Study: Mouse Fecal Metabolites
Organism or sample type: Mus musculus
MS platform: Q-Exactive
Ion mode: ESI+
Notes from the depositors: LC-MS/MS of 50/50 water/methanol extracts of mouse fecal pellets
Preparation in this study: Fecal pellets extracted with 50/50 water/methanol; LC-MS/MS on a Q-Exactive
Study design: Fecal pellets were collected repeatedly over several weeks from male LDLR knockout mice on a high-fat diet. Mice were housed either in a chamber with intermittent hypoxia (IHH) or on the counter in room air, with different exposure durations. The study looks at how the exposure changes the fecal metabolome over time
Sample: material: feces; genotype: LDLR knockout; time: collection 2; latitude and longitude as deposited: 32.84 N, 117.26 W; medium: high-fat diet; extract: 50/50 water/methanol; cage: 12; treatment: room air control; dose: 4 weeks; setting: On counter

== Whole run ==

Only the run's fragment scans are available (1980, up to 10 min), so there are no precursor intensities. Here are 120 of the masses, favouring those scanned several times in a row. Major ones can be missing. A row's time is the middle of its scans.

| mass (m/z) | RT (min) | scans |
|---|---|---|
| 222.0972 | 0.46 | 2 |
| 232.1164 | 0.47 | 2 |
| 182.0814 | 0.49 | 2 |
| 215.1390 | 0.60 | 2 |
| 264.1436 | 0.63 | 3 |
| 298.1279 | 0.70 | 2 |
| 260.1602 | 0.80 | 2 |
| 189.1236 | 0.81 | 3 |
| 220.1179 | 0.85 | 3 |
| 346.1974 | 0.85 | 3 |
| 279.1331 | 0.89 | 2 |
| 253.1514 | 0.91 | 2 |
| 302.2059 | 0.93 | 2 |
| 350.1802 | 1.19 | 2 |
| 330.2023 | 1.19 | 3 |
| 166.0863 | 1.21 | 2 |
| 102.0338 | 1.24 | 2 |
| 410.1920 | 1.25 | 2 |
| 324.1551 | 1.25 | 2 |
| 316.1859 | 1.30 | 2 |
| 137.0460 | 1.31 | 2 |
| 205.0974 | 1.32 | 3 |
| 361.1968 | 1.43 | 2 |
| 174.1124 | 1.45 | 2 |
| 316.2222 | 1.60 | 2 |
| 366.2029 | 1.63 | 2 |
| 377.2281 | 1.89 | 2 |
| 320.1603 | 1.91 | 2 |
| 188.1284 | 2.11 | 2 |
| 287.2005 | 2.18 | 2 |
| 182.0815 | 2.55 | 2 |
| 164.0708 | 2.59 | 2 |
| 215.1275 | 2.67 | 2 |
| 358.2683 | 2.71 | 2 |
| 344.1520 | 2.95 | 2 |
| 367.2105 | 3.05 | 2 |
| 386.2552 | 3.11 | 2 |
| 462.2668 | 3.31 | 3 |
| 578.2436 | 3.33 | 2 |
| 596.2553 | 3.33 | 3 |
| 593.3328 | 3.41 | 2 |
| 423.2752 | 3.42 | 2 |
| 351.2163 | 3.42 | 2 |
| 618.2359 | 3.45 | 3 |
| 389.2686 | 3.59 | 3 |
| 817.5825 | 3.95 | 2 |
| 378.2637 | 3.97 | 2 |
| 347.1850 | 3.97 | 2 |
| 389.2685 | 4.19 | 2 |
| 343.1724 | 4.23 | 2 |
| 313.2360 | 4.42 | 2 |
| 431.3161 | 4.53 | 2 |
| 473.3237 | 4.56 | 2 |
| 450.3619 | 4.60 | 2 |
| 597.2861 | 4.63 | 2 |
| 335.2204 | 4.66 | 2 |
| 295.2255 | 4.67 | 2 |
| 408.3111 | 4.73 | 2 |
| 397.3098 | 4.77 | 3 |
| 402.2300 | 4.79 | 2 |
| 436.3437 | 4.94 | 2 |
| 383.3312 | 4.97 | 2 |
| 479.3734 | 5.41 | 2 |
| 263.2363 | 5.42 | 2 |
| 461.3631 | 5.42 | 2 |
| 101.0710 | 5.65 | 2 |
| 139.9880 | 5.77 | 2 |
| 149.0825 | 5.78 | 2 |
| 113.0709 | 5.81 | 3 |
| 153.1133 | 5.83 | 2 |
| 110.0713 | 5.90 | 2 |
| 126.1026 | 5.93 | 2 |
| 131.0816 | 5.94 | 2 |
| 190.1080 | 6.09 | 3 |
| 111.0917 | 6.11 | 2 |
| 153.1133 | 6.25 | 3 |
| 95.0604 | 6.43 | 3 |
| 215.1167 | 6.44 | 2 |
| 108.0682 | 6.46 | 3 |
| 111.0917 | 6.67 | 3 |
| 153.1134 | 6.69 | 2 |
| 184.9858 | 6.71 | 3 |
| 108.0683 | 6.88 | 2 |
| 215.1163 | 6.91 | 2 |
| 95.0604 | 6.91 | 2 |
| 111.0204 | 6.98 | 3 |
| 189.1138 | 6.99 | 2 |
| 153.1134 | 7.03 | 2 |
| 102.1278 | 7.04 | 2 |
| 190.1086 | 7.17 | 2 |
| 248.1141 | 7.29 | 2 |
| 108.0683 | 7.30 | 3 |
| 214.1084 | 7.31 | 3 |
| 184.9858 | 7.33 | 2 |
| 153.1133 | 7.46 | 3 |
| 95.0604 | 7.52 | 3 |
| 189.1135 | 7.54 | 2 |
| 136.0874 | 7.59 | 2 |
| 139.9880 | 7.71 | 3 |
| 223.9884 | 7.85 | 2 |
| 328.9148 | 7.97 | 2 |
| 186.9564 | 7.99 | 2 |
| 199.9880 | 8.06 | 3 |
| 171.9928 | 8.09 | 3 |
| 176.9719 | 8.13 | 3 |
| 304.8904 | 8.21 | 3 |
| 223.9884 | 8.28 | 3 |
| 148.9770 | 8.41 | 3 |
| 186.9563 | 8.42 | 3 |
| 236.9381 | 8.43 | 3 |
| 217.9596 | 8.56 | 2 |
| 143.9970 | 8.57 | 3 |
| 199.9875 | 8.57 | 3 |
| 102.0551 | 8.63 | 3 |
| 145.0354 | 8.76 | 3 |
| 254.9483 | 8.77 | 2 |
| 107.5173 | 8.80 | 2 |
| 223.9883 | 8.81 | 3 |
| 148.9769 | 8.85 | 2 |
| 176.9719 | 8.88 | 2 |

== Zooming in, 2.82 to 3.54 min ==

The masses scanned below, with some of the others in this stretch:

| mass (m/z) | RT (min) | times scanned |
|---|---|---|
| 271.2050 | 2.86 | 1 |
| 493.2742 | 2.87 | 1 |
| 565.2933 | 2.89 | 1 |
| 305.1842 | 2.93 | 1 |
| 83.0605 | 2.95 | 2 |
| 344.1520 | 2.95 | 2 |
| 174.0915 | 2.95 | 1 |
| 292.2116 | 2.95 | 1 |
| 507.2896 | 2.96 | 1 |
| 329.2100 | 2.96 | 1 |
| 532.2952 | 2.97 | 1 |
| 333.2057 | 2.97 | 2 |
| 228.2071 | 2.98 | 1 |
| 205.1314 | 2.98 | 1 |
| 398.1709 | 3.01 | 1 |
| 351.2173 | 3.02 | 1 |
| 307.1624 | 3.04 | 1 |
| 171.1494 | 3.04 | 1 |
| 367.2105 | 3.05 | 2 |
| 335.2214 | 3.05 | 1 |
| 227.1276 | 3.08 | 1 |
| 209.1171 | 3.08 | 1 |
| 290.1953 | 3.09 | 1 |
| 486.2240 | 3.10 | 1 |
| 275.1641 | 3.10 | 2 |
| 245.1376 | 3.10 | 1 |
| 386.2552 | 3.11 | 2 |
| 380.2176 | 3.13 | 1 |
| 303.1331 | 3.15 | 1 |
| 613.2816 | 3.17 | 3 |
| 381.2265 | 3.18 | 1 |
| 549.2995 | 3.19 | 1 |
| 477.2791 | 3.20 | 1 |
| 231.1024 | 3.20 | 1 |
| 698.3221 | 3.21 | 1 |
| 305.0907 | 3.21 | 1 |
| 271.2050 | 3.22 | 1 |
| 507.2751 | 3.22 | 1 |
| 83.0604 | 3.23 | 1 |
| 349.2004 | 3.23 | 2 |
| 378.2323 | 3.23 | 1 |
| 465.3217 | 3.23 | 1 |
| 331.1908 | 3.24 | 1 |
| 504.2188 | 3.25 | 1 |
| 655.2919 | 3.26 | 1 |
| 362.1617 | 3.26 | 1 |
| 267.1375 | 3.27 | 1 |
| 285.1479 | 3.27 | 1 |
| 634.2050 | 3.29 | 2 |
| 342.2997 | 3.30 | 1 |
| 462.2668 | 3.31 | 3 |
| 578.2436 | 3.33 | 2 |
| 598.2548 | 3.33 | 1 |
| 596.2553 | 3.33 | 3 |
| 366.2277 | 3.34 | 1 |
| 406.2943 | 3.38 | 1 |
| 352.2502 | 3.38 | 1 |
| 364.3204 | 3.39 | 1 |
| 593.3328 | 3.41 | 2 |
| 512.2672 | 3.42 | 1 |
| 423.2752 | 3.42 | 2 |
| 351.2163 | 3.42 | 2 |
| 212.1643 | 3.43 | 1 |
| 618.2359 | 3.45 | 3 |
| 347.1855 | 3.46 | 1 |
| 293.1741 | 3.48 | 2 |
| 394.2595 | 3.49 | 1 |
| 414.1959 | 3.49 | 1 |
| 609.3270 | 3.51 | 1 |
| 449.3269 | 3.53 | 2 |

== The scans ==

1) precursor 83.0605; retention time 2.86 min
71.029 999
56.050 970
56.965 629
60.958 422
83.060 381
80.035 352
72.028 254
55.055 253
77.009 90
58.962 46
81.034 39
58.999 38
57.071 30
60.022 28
Ion formula C4H7N2+; adduct and structure open. A better scan would help confirm this. Some main peaks are unassigned, so the spectrum may be mixed.

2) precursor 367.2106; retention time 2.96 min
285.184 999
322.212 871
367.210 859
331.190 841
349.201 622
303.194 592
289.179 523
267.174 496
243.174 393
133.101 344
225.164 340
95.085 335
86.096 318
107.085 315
Losses from the precursor: H2O to 349.201, 2 H2O to 331.190, CH2O2 + H2O to 303.194. Fragments with one fitting formula: 133.101 C10H13+, 107.085 C8H11+, 95.085 C7H11+, 86.096 C5H12N+. No formula scored well. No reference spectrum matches.

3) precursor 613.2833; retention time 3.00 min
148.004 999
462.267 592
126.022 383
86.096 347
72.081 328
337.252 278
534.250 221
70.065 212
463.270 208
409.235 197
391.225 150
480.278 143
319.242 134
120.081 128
[M+NH4]+ of C26H45NO10S2; a weak lead is 3-Sulfocholyltaurine, CC(CCC(=O)NCCS(=O)(=O)O)C1CCC2C3C(O)CC4CC(OS(=O)(=O)O)CCC4(C)C3CC(O)C12C or something close to it. Confidence 0.52. Likely class: Steroids and steroid derivatives. A better scan would help confirm this.
Peak assignments: m/z 70.065 C4H8N+ | m/z 72.081 C4H10N+ | m/z 86.096 C5H12N+ | m/z 120.081 C8H10N+ | m/z 126.022 C2H8NO3S+ | m/z 391.225 C18H35N2O5S+ | m/z 409.235 C18H37N2O6S+ | m/z 462.267 C22H40NO9+
Candidates for C26H45NO10S2 [M+NH4]+, with the chance of each: 3-Sulfocholyltaurine, CC(CCC(=O)NCCS(=O)(=O)O)C1CCC2C3C(O)CC4CC(OS(=O)(=O)O)CCC4(C)C3CC(O)C12C (0.25) | CC(CCC(=O)NCCS(=O)(=O)O)C1CCC2C3C(OS(=O)(=O)O)CC4CC(O)CCC4(C)C3CC(O)C12C (0.12) | CC(CCC(=O)NCCS(=O)(=O)O)C1CCC2C3C(O)CC4CC(O)CCC4(C)C3CC(OS(=O)(=O)O)C12C (in silico) (0.03) | something else (0.60)

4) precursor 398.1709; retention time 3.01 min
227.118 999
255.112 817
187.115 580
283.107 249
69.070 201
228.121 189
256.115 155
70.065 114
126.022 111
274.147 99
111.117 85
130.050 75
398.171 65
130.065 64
Ion C21H24N3O5+, likely [M+H]+ of C21H23N3O5; structure open. Confidence 0.92.
Peak assignments: m/z 69.070 C5H9+ | m/z 70.065 C4H8N+ | m/z 111.117 C8H15+ | m/z 130.050 C5H8NO3+ | m/z 130.065 C9H8N+ | m/z 227.118 C14H15N2O+ | m/z 255.112 C15H15N2O2+ | m/z 283.107 C16H15N2O3+ | m/z 398.171 C21H24N3O5+ (precursor)

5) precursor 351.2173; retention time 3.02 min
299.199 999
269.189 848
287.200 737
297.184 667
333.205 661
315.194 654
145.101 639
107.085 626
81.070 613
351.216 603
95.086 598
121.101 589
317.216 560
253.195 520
Losses from the precursor: 3 H2O to 297.184. Fragments with one fitting formula: 145.101 C11H13+, 121.101 C9H13+, 107.085 C8H11+, 95.086 C7H11+, 81.070 C6H9+. Candidate ion formulas, none certain: C21H27N4O+, score 0.19. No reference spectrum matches.

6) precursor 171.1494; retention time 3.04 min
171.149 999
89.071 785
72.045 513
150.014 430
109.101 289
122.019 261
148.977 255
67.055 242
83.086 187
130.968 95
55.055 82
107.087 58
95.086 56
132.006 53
[M+H]+ of C9H18N2O; best candidate, uncertain: 3-Cyclohexyl-1,1-dimethylurea, CN(C)C(=O)NC1CCCCC1. Confidence 0.61.
Peak assignments: m/z 55.055 C4H7+ | m/z 67.055 C5H7+ | m/z 72.045 C3H6NO+ | m/z 83.086 C6H11+ | m/z 89.071 C3H9N2O+ | m/z 95.086 C7H11+ | m/z 109.101 C8H13+ | m/z 171.149 C9H19N2O+ (precursor)
Candidates for C9H18N2O [M+H]+, with the chance of each: 3-Cyclohexyl-1,1-dimethylurea, CN(C)C(=O)NC1CCCCC1 (0.61) | something else (0.39)

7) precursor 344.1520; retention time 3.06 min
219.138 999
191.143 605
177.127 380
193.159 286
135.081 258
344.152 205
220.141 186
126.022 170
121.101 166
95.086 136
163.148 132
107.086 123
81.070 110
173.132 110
Ion C16H26NO5S+, likely [M+H]+ of C16H25NO5S; structure open. Confidence 0.85.
Peak assignments: m/z 81.070 C6H9+ | m/z 95.086 C7H11+ | m/z 107.086 C8H11+ | m/z 121.101 C9H13+ | m/z 126.022 C2H8NO3S+ | m/z 135.081 C9H11O+ | m/z 163.148 C12H19+ | m/z 173.132 C13H17+ | m/z 177.127 C12H17O+ | m/z 191.143 C13H19O+ | m/z 193.159 C13H21O+ | m/z 219.138 C14H19O2+ | m/z 344.152 C16H26NO5S+ (precursor)

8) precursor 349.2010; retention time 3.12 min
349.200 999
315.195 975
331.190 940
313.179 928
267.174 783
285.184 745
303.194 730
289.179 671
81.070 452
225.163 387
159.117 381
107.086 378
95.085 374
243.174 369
Ion formula C20H29O5+; adduct and structure open. Confidence 1.00.
Peak assignments: m/z 81.070 C6H9+ | m/z 95.085 C7H11+ | m/z 107.086 C8H11+ | m/z 159.117 C12H15+ | m/z 225.163 C17H21+ | m/z 243.174 C17H23O+ | m/z 267.174 C19H23O+ | m/z 285.184 C19H25O2+ | m/z 289.179 C18H25O3+ | m/z 303.194 C19H27O3+ | m/z 313.179 C20H25O3+ | m/z 331.190 C20H27O4+ | m/z 349.200 C20H29O5+ (precursor)

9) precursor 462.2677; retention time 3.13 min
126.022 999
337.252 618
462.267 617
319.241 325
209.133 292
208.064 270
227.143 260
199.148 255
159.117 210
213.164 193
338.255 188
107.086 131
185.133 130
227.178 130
Tentative composition C26H40NO4S+. Confidence 0.64.
Peak assignments: m/z 107.086 C8H11+ | m/z 126.022 C2H8NO3S+ | m/z 159.117 C12H15+ | m/z 185.133 C14H17+ | m/z 199.148 C15H19+ | m/z 208.064 C7H14NO4S+ | m/z 209.133 C16H17+ | m/z 213.164 C16H21+ | m/z 227.143 C16H19O+ | m/z 227.178 C17H23+ | m/z 319.241 C24H31+ | m/z 337.252 C24H33O+ | m/z 462.267 C26H40NO4S+ (precursor)

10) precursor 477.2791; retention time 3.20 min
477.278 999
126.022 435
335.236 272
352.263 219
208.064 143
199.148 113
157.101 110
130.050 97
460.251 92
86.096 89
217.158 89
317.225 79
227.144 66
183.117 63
Losses from the precursor: NH3 to 460.251. Fragments with one fitting formula: 157.101 C12H13+, 130.050 C5H8NO3+, 86.096 C5H12N+. Candidate ion formulas, none certain: C26H41N2O4S+, score 0.33. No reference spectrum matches. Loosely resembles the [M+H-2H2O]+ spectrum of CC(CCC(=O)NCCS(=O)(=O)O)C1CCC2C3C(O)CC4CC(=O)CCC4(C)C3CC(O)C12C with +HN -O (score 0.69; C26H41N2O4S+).

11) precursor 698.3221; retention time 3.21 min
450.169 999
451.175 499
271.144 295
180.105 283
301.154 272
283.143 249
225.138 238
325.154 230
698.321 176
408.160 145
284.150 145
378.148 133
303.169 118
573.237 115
Ion C35H48N5O8S+, likely [M+H]+ of C35H47N5O8S; structure open. Confidence 0.84.
Peak assignments: m/z 180.105 C7H18NO2S+ | m/z 408.160 C19H26N3O5S+ | m/z 450.169 C21H28N3O6S+ | m/z 573.237 C28H37N4O7S+ | m/z 698.321 C35H48N5O8S+ (precursor)

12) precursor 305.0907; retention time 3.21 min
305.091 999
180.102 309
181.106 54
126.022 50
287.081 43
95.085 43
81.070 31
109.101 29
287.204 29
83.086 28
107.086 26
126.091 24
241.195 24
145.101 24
Losses from the precursor: H2O to 287.081. Fragments with one fitting formula: 109.101 C8H13+, 107.086 C8H11+, 95.085 C7H11+, 83.086 C6H11+, 81.070 C6H9+. Candidate ion formulas, none certain: C11H18N2O6P+, score 0.12. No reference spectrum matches.

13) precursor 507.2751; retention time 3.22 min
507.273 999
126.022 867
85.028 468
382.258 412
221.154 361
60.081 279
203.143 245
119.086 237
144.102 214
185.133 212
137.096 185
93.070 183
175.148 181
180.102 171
Ion C23H43N2O8S+, likely [M+H]+ of C23H42N2O8S; structure open. Confidence 0.77.
Peak assignments: m/z 60.081 C3H10N+ | m/z 85.028 C4H5O2+ | m/z 93.070 C7H9+ | m/z 119.086 C9H11+ | m/z 126.022 C2H8NO3S+ | m/z 137.096 C9H13O+ | m/z 144.102 C7H14NO2+ | m/z 175.148 C13H19+ | m/z 180.102 C10H14NO2+ | m/z 185.133 C14H17+ | m/z 203.143 C14H19O+ | m/z 221.154 C14H21O2+ | m/z 382.258 C21H36NO5+ | m/z 507.273 C23H43N2O8S+ (precursor)
Candidates for C23H42N2O8S [M+H]+, with the chance of each: C[N+](C)(C)CC(CC(=O)[O-])OC(=O)CCCCCCCC=CCCCC(=O)NCCS(=O)(=O)O (in silico) (0.11) | something else (0.89)

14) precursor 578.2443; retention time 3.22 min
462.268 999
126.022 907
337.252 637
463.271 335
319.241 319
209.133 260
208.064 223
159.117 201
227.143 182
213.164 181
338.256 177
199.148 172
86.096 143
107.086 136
[M+H-H2O]+ of C26H45NO10S2; a weak lead is 3-Sulfocholyltaurine, CC(CCC(=O)NCCS(=O)(=O)O)C1CCC2C3C(O)CC4CC(OS(=O)(=O)O)CCC4(C)C3CC(O)C12C or something close to it. Confidence 0.52.
Peak assignments: m/z 86.096 C5H12N+ | m/z 107.086 C8H11+ | m/z 126.022 C2H8NO3S+ | m/z 159.117 C12H15+ | m/z 199.148 C15H19+ | m/z 208.064 C7H14NO4S+ | m/z 209.133 C16H17+ | m/z 213.164 C16H21+ | m/z 227.143 C16H19O+ | m/z 319.241 C24H31+ | m/z 337.252 C24H33O+ | m/z 462.268 C22H40NO9+
Candidates, with the chance of each: 3-Sulfocholyltaurine, CC(CCC(=O)NCCS(=O)(=O)O)C1CCC2C3C(O)CC4CC(OS(=O)(=O)O)CCC4(C)C3CC(O)C12C as [M+H-H2O]+ (0.20) | CC(CCC(=O)NCCS(=O)(=O)O)C1CCC2C3C(OS(=O)(=O)O)CC4CC(O)CCC4(C)C3CC(O)C12C as [M+H-H2O]+ (0.07) | CC(CCC(=O)NCCS(=O)(=O)O)C1CCC2C3C(O)C=C4CC(OS(=O)(=O)O)CCC4(C)C3CCC12C as [M+H]+ (0.06) | something else (0.67)

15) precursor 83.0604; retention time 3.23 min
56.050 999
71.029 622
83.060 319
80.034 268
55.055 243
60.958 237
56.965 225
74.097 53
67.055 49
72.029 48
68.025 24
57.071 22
Ion formula C4H7N2+; adduct and structure open. A better scan would help confirm this.

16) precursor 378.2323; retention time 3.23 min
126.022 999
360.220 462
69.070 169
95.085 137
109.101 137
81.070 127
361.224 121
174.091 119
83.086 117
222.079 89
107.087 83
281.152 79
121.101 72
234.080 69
A weak lead: FA 16:1;O amide of taurine, C18H35NO5S, [M+H]+. Confidence 0.67.
Peak assignments: m/z 69.070 C5H9+ | m/z 81.070 C6H9+ | m/z 83.086 C6H11+ | m/z 95.085 C7H11+ | m/z 109.101 C8H13+ | m/z 121.101 C9H13+ | m/z 126.022 C2H8NO3S+ | m/z 174.091 C11H12NO+ | m/z 222.079 C8H16NO4S+ | m/z 234.080 C9H16NO4S+ | m/z 360.220 C18H34NO4S+

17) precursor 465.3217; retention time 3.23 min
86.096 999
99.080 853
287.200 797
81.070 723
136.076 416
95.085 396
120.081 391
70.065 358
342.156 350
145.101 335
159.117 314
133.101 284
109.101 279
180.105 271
Fragments with one fitting formula: 159.117 C12H15+, 145.101 C11H13+, 133.101 C10H13+, 120.081 C8H10N+, 109.101 C8H13+, 95.085 C7H11+, 86.096 C5H12N+, 81.070 C6H9+, 70.065 C4H8N+. No formula scored well. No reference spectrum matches.

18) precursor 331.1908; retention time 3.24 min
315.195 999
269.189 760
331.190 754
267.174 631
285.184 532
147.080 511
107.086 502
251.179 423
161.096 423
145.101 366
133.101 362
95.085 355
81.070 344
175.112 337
Ion formula C20H27O4+; adduct and structure open. A better scan would help confirm this. Confidence 0.92.
Peak assignments: m/z 81.070 C6H9+ | m/z 95.085 C7H11+ | m/z 107.086 C8H11+ | m/z 133.101 C10H13+ | m/z 145.101 C11H13+ | m/z 147.080 C10H11O+ | m/z 161.096 C11H13O+ | m/z 175.112 C12H15O+ | m/z 251.179 C19H23+ | m/z 267.174 C19H23O+ | m/z 269.189 C19H25O+ | m/z 285.184 C19H25O2+ | m/z 331.190 C20H27O4+ (precursor)
Candidates, with the chance of each: CC1(C)CCCC2(C)C3Cc4occc4C(C(=O)O)C3C(O)C(O)C12 as [M+H-H2O]+ (0.08) | Jolkinolide B, CC1=C2C3OC34CCC3C(C)(C)CCCC3(C)C4C3OC23OC1=O as [M+H]+ (0.07) | 17-hydroxyjolkinolide A, CC1(C)CCCC2(C)C1CCC13OC1C1=C(CO)C(=O)OC1=CC23 as [M+H]+ (0.04) | something else (0.81)

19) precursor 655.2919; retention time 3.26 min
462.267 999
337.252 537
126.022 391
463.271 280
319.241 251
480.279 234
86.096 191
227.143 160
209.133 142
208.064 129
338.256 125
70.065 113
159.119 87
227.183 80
Ion C28H51N2O11S2+, likely [M+NH4]+ of C28H47NO11S2; structure open. Confidence 0.75.
Peak assignments: m/z 70.065 C4H8N+ | m/z 86.096 C5H12N+ | m/z 126.022 C2H8NO3S+ | m/z 208.064 C7H14NO4S+ | m/z 227.143 C16H19O+ | m/z 227.183 C14H27S+

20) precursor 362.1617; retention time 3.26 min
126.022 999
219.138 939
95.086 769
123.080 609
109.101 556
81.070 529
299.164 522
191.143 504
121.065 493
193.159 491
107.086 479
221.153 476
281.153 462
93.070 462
Fragments with one fitting formula: 109.101 C8H13+, 107.086 C8H11+, 95.086 C7H11+, 93.070 C7H9+, 81.070 C6H9+. No formula scored well. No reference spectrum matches.

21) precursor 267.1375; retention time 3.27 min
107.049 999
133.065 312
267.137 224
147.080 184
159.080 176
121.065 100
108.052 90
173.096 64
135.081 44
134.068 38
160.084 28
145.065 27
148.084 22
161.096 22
Ion C18H19O2+, likely [M+H]+ of C18H18O2; structure open. Confidence 0.79.
Peak assignments: m/z 107.049 C7H7O+ | m/z 121.065 C8H9O+ | m/z 133.065 C9H9O+ | m/z 135.081 C9H11O+ | m/z 147.080 C10H11O+ | m/z 159.080 C11H11O+ | m/z 173.096 C12H13O+ | m/z 267.137 C18H19O2+ (precursor)
Candidates for C18H18O2 [M+H]+, with the chance of each: 4b,5,6,10b,11,12-hexahydrochrysene-2,8-diol, Oc1ccc2c(c1)CCC1c3ccc(O)cc3CCC21 (0.08) | Oc1ccc2c(c1)CCC1(C2)Cc2ccc(O)cc2C1 (0.05) | Oc1ccc2c(c1)CC1(CC2)Cc2ccc(O)cc2C1 (0.04) | something else (0.83)

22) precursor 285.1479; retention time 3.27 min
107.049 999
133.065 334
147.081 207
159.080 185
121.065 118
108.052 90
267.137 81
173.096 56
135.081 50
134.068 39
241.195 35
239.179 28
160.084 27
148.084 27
C18H22O4, seen as [M+H-H2O]+. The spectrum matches Enterodiol, OCC(Cc1cccc(O)c1)C(CO)Cc1cccc(O)c1 (MSI level 2).
Peak assignments: m/z 107.049 C7H7O+ from *Cc1cccc(O)c1 | m/z 121.065 C8H9O+ | m/z 133.065 C9H9O+ | m/z 135.081 C9H11O+ | m/z 147.081 C10H11O+ | m/z 159.080 C11H11O+ | m/z 173.096 C12H13O+ | m/z 267.137 C18H19O2+

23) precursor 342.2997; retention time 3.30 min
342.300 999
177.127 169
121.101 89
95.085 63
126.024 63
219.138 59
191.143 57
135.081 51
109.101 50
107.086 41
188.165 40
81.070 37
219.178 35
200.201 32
Tentative composition C20H40NO3+. Confidence 0.73.
Peak assignments: m/z 81.070 C6H9+ | m/z 95.085 C7H11+ | m/z 107.086 C8H11+ | m/z 109.101 C8H13+ | m/z 121.101 C9H13+ | m/z 135.081 C9H11O+ | m/z 177.127 C12H17O+ | m/z 188.165 C10H22NO2+ | m/z 200.201 C12H26NO+ | m/z 342.300 C20H40NO3+ (precursor)

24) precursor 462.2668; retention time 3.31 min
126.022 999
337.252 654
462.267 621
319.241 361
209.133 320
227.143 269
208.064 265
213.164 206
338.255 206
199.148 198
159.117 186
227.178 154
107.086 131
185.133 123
Tentative composition C26H40NO4S+. Confidence 0.64.
Peak assignments: m/z 107.086 C8H11+ | m/z 126.022 C2H8NO3S+ | m/z 159.117 C12H15+ | m/z 185.133 C14H17+ | m/z 199.148 C15H19+ | m/z 208.064 C7H14NO4S+ | m/z 209.133 C16H17+ | m/z 213.164 C16H21+ | m/z 227.143 C16H19O+ | m/z 227.178 C17H23+ | m/z 319.241 C24H31+ | m/z 337.252 C24H33O+ | m/z 462.267 C26H40NO4S+ (precursor)

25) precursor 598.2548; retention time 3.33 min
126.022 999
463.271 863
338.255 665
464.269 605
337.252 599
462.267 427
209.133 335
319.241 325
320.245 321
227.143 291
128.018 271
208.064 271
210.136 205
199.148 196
No formula scored well. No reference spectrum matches.

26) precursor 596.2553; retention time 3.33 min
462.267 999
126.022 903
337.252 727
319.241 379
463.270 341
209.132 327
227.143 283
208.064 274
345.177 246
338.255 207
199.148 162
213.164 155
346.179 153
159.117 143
Comes out with scan 14, and together they fit one molecule, C26H45NO10S2, as [M+H-H2O]+ there and [M+H]+ here. [M+H]+ of C26H45NO10S2; a weak lead is 3-Sulfocholyltaurine, CC(CCC(=O)NCCS(=O)(=O)O)C1CCC2C3C(O)CC4CC(OS(=O)(=O)O)CCC4(C)C3CC(O)C12C or something close to it. Confidence 0.52. Likely class: Steroids and steroid derivatives.
Peak assignments: m/z 126.022 C2H8NO3S+ | m/z 159.117 C12H15+ | m/z 199.148 C15H19+ | m/z 208.064 C7H14NO4S+ | m/z 209.132 C16H17+ | m/z 213.164 C16H21+ | m/z 227.143 C16H19O+ | m/z 319.241 C24H31+ | m/z 337.252 C24H33O+ | m/z 345.177 C13H29O10+ | m/z 462.267 C22H40NO9+
Candidates for C26H45NO10S2 [M+H]+, with the chance of each: 3-Sulfocholyltaurine, CC(CCC(=O)NCCS(=O)(=O)O)C1CCC2C3C(O)CC4CC(OS(=O)(=O)O)CCC4(C)C3CC(O)C12C (0.40) | CC(CCC(=O)NCCS(=O)(=O)O)C1CCC2C3C(OS(=O)(=O)O)CC4CC(O)CCC4(C)C3CC(O)C12C (0.13) | CC(CCC(=O)NCCS(=O)(=O)O)C1CCC2C3C(OS(=O)(=O)O)C(O)C4CC(O)CCC4(C)C3CCC12C (0.06) | something else (0.41)

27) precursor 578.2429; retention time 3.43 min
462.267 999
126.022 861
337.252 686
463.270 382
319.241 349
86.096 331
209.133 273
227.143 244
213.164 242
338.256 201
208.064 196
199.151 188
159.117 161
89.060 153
[M+H-H2O]+ of C26H45NO10S2; a weak lead is 3-Sulfocholyltaurine, CC(CCC(=O)NCCS(=O)(=O)O)C1CCC2C3C(O)CC4CC(OS(=O)(=O)O)CCC4(C)C3CC(O)C12C or something close to it. Confidence 0.52.
Peak assignments: m/z 86.096 C5H12N+ | m/z 89.060 C4H9O2+ | m/z 126.022 C2H8NO3S+ | m/z 159.117 C12H15+ | m/z 199.151 C12H23S+ | m/z 208.064 C7H14NO4S+ | m/z 209.133 C16H17+ | m/z 213.164 C16H21+ | m/z 227.143 C16H19O+ | m/z 319.241 C24H31+ | m/z 337.252 C24H33O+ | m/z 462.267 C22H40NO9+
Candidates, with the chance of each: 3-Sulfocholyltaurine, CC(CCC(=O)NCCS(=O)(=O)O)C1CCC2C3C(O)CC4CC(OS(=O)(=O)O)CCC4(C)C3CC(O)C12C as [M+H-H2O]+ (0.20) | CC(CCC(=O)NCCS(=O)(=O)O)C1CCC2C3C(OS(=O)(=O)O)CC4CC(O)CCC4(C)C3CC(O)C12C as [M+H-H2O]+ (0.07) | CC(CCC(=O)NCCS(=O)(=O)O)C1CCC2C3C(O)C=C4CC(OS(=O)(=O)O)CCC4(C)C3CCC12C as [M+H]+ (0.06) | something else (0.67)

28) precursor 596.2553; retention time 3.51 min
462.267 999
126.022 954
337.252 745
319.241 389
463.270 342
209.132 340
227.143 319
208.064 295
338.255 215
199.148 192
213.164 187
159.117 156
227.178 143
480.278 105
This mass peaks at the same time as that of scan 14, and together they fit one molecule, C26H45NO10S2, as [M+H-H2O]+ there and [M+H]+ here. [M+H]+ of C26H45NO10S2; a weak lead is 3-Sulfocholyltaurine, CC(CCC(=O)NCCS(=O)(=O)O)C1CCC2C3C(O)CC4CC(OS(=O)(=O)O)CCC4(C)C3CC(O)C12C or something close to it. Confidence 0.52.
Peak assignments: m/z 126.022 C2H8NO3S+ | m/z 159.117 C12H15+ | m/z 199.148 C15H19+ | m/z 208.064 C7H14NO4S+ | m/z 209.132 C16H17+ | m/z 213.164 C16H21+ | m/z 227.143 C16H19O+ | m/z 227.178 C17H23+ | m/z 319.241 C24H31+ | m/z 337.252 C24H33O+ | m/z 462.267 C22H40NO9+ | m/z 480.278 C22H42NO10+
Candidates for C26H45NO10S2 [M+H]+, with the chance of each: 3-Sulfocholyltaurine, CC(CCC(=O)NCCS(=O)(=O)O)C1CCC2C3C(O)CC4CC(OS(=O)(=O)O)CCC4(C)C3CC(O)C12C (0.17) | CC(CCC(=O)NCCS(=O)(=O)O)C1CCC2C3C(OS(=O)(=O)O)CC4CC(O)CCC4(C)C3CC(O)C12C (0.09) | CC(CCC(=O)NCCS(=O)(=O)O)C1CCC2C3C(OS(=O)(=O)O)C(O)C4CC(O)CCC4(C)C3CCC12C (0.05) | something else (0.69)

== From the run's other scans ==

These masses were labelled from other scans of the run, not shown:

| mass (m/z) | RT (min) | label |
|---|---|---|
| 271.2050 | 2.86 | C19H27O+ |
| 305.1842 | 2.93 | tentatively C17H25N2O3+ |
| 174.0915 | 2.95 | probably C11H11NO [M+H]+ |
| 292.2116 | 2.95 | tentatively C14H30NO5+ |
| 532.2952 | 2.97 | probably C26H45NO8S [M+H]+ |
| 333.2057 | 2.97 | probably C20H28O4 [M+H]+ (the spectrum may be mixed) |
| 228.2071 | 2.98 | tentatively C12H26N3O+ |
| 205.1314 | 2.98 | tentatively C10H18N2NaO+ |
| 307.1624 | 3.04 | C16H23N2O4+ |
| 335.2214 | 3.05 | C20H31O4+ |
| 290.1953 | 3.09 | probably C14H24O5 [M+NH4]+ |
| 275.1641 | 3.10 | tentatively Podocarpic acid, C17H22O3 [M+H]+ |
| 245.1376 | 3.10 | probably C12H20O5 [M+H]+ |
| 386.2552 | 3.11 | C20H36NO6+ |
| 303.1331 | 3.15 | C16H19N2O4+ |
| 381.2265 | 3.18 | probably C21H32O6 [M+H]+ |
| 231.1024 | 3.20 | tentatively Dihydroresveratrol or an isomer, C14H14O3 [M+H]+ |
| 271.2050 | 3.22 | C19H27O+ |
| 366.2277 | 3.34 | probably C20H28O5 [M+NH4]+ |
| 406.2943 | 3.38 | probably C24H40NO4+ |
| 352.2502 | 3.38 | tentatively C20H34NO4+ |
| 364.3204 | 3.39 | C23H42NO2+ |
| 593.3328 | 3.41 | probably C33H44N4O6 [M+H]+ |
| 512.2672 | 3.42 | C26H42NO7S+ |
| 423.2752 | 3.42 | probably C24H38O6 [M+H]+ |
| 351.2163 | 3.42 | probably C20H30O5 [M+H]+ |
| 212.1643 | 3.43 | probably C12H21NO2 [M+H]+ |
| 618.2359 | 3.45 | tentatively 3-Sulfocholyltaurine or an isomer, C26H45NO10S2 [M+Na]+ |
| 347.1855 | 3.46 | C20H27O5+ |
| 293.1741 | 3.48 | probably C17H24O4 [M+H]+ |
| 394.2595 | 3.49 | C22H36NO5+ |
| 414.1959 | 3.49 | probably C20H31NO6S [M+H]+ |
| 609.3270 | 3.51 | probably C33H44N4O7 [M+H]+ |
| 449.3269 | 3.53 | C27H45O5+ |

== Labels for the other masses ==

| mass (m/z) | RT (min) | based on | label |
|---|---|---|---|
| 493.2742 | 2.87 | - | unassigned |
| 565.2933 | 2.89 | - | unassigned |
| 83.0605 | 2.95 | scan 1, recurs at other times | probably C4H7N2+ (the spectrum may be mixed) (perhaps background, or a peak's tail) |
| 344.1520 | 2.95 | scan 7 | probably C16H25NO5S [M+H]+ |
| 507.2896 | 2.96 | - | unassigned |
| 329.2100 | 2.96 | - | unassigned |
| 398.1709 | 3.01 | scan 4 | probably C21H23N3O5 [M+H]+ |
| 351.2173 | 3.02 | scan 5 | unassigned |
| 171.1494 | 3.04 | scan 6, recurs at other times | tentatively 3-Cyclohexyl-1,1-dimethylurea, C9H18N2O [M+H]+ (perhaps background, or a peak's tail) |
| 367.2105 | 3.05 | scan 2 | unassigned |
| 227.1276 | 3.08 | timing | probably [M+H-H2O]+ of the molecule that gives 245.1376 (C12H20O5) |
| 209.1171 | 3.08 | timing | probably [M+H-2H2O]+ of the molecule that gives 245.1376 (C12H20O5) |
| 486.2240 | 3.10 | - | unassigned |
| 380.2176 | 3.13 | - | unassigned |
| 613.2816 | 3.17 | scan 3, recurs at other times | tentatively 3-Sulfocholyltaurine or an isomer, C26H45NO10S2 [M+NH4]+ (perhaps background, or a peak's tail) |
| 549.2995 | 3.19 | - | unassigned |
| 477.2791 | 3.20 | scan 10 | unassigned |
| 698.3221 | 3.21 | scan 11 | probably C35H47N5O8S [M+H]+ |
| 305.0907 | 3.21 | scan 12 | unassigned |
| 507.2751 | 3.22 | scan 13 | probably C23H42N2O8S [M+H]+ |
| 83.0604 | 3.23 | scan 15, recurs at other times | probably C4H7N2+ (perhaps background, or a peak's tail) |
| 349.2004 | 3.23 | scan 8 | C20H29O5+ |
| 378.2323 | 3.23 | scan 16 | tentatively FA 16:1;O amide of taurine, C18H35NO5S [M+H]+ |
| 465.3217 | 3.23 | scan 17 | unassigned |
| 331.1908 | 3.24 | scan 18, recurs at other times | probably C20H27O4+ (perhaps background, or a peak's tail) |
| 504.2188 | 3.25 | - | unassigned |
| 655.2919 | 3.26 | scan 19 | probably C28H47NO11S2 [M+NH4]+ |
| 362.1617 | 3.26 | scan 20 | unassigned |
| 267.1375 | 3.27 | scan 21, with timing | probably [M+H-2H2O]+ of the molecule that gives 285.1479 (putatively Enterodiol) |
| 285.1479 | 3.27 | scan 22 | putatively Enterodiol, C18H22O4 [M+H-H2O]+ |
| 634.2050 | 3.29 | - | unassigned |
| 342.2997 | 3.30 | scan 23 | tentatively C20H40NO3+ |
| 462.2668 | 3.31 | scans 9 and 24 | tentatively C26H40NO4S+ |
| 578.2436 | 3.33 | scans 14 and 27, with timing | probably [M+H-H2O]+ of the molecule that gives 596.2553 (tentatively 3-Sulfocholyltaurine or an isomer) |
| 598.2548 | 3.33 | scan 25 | unassigned |
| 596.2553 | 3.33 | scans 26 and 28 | tentatively 3-Sulfocholyltaurine or an isomer, C26H45NO10S2 [M+H]+ |

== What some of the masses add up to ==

- At 3.10 min, 3 masses probably come from one molecule, C12H20O5: 245.1376 [M+H]+, 227.1276 [M+H-H2O]+ and 209.1171 [M+H-2H2O]+.
- At 3.27 min, 2 masses probably come from one molecule, putatively Enterodiol (C18H22O4): 285.1479 [M+H-H2O]+ and 267.1375 [M+H-2H2O]+.
- At 3.33 min, 2 masses probably come from one molecule, tentatively 3-Sulfocholyltaurine or an isomer (C26H45NO10S2): 596.2553 [M+H]+ and 578.2436 [M+H-H2O]+.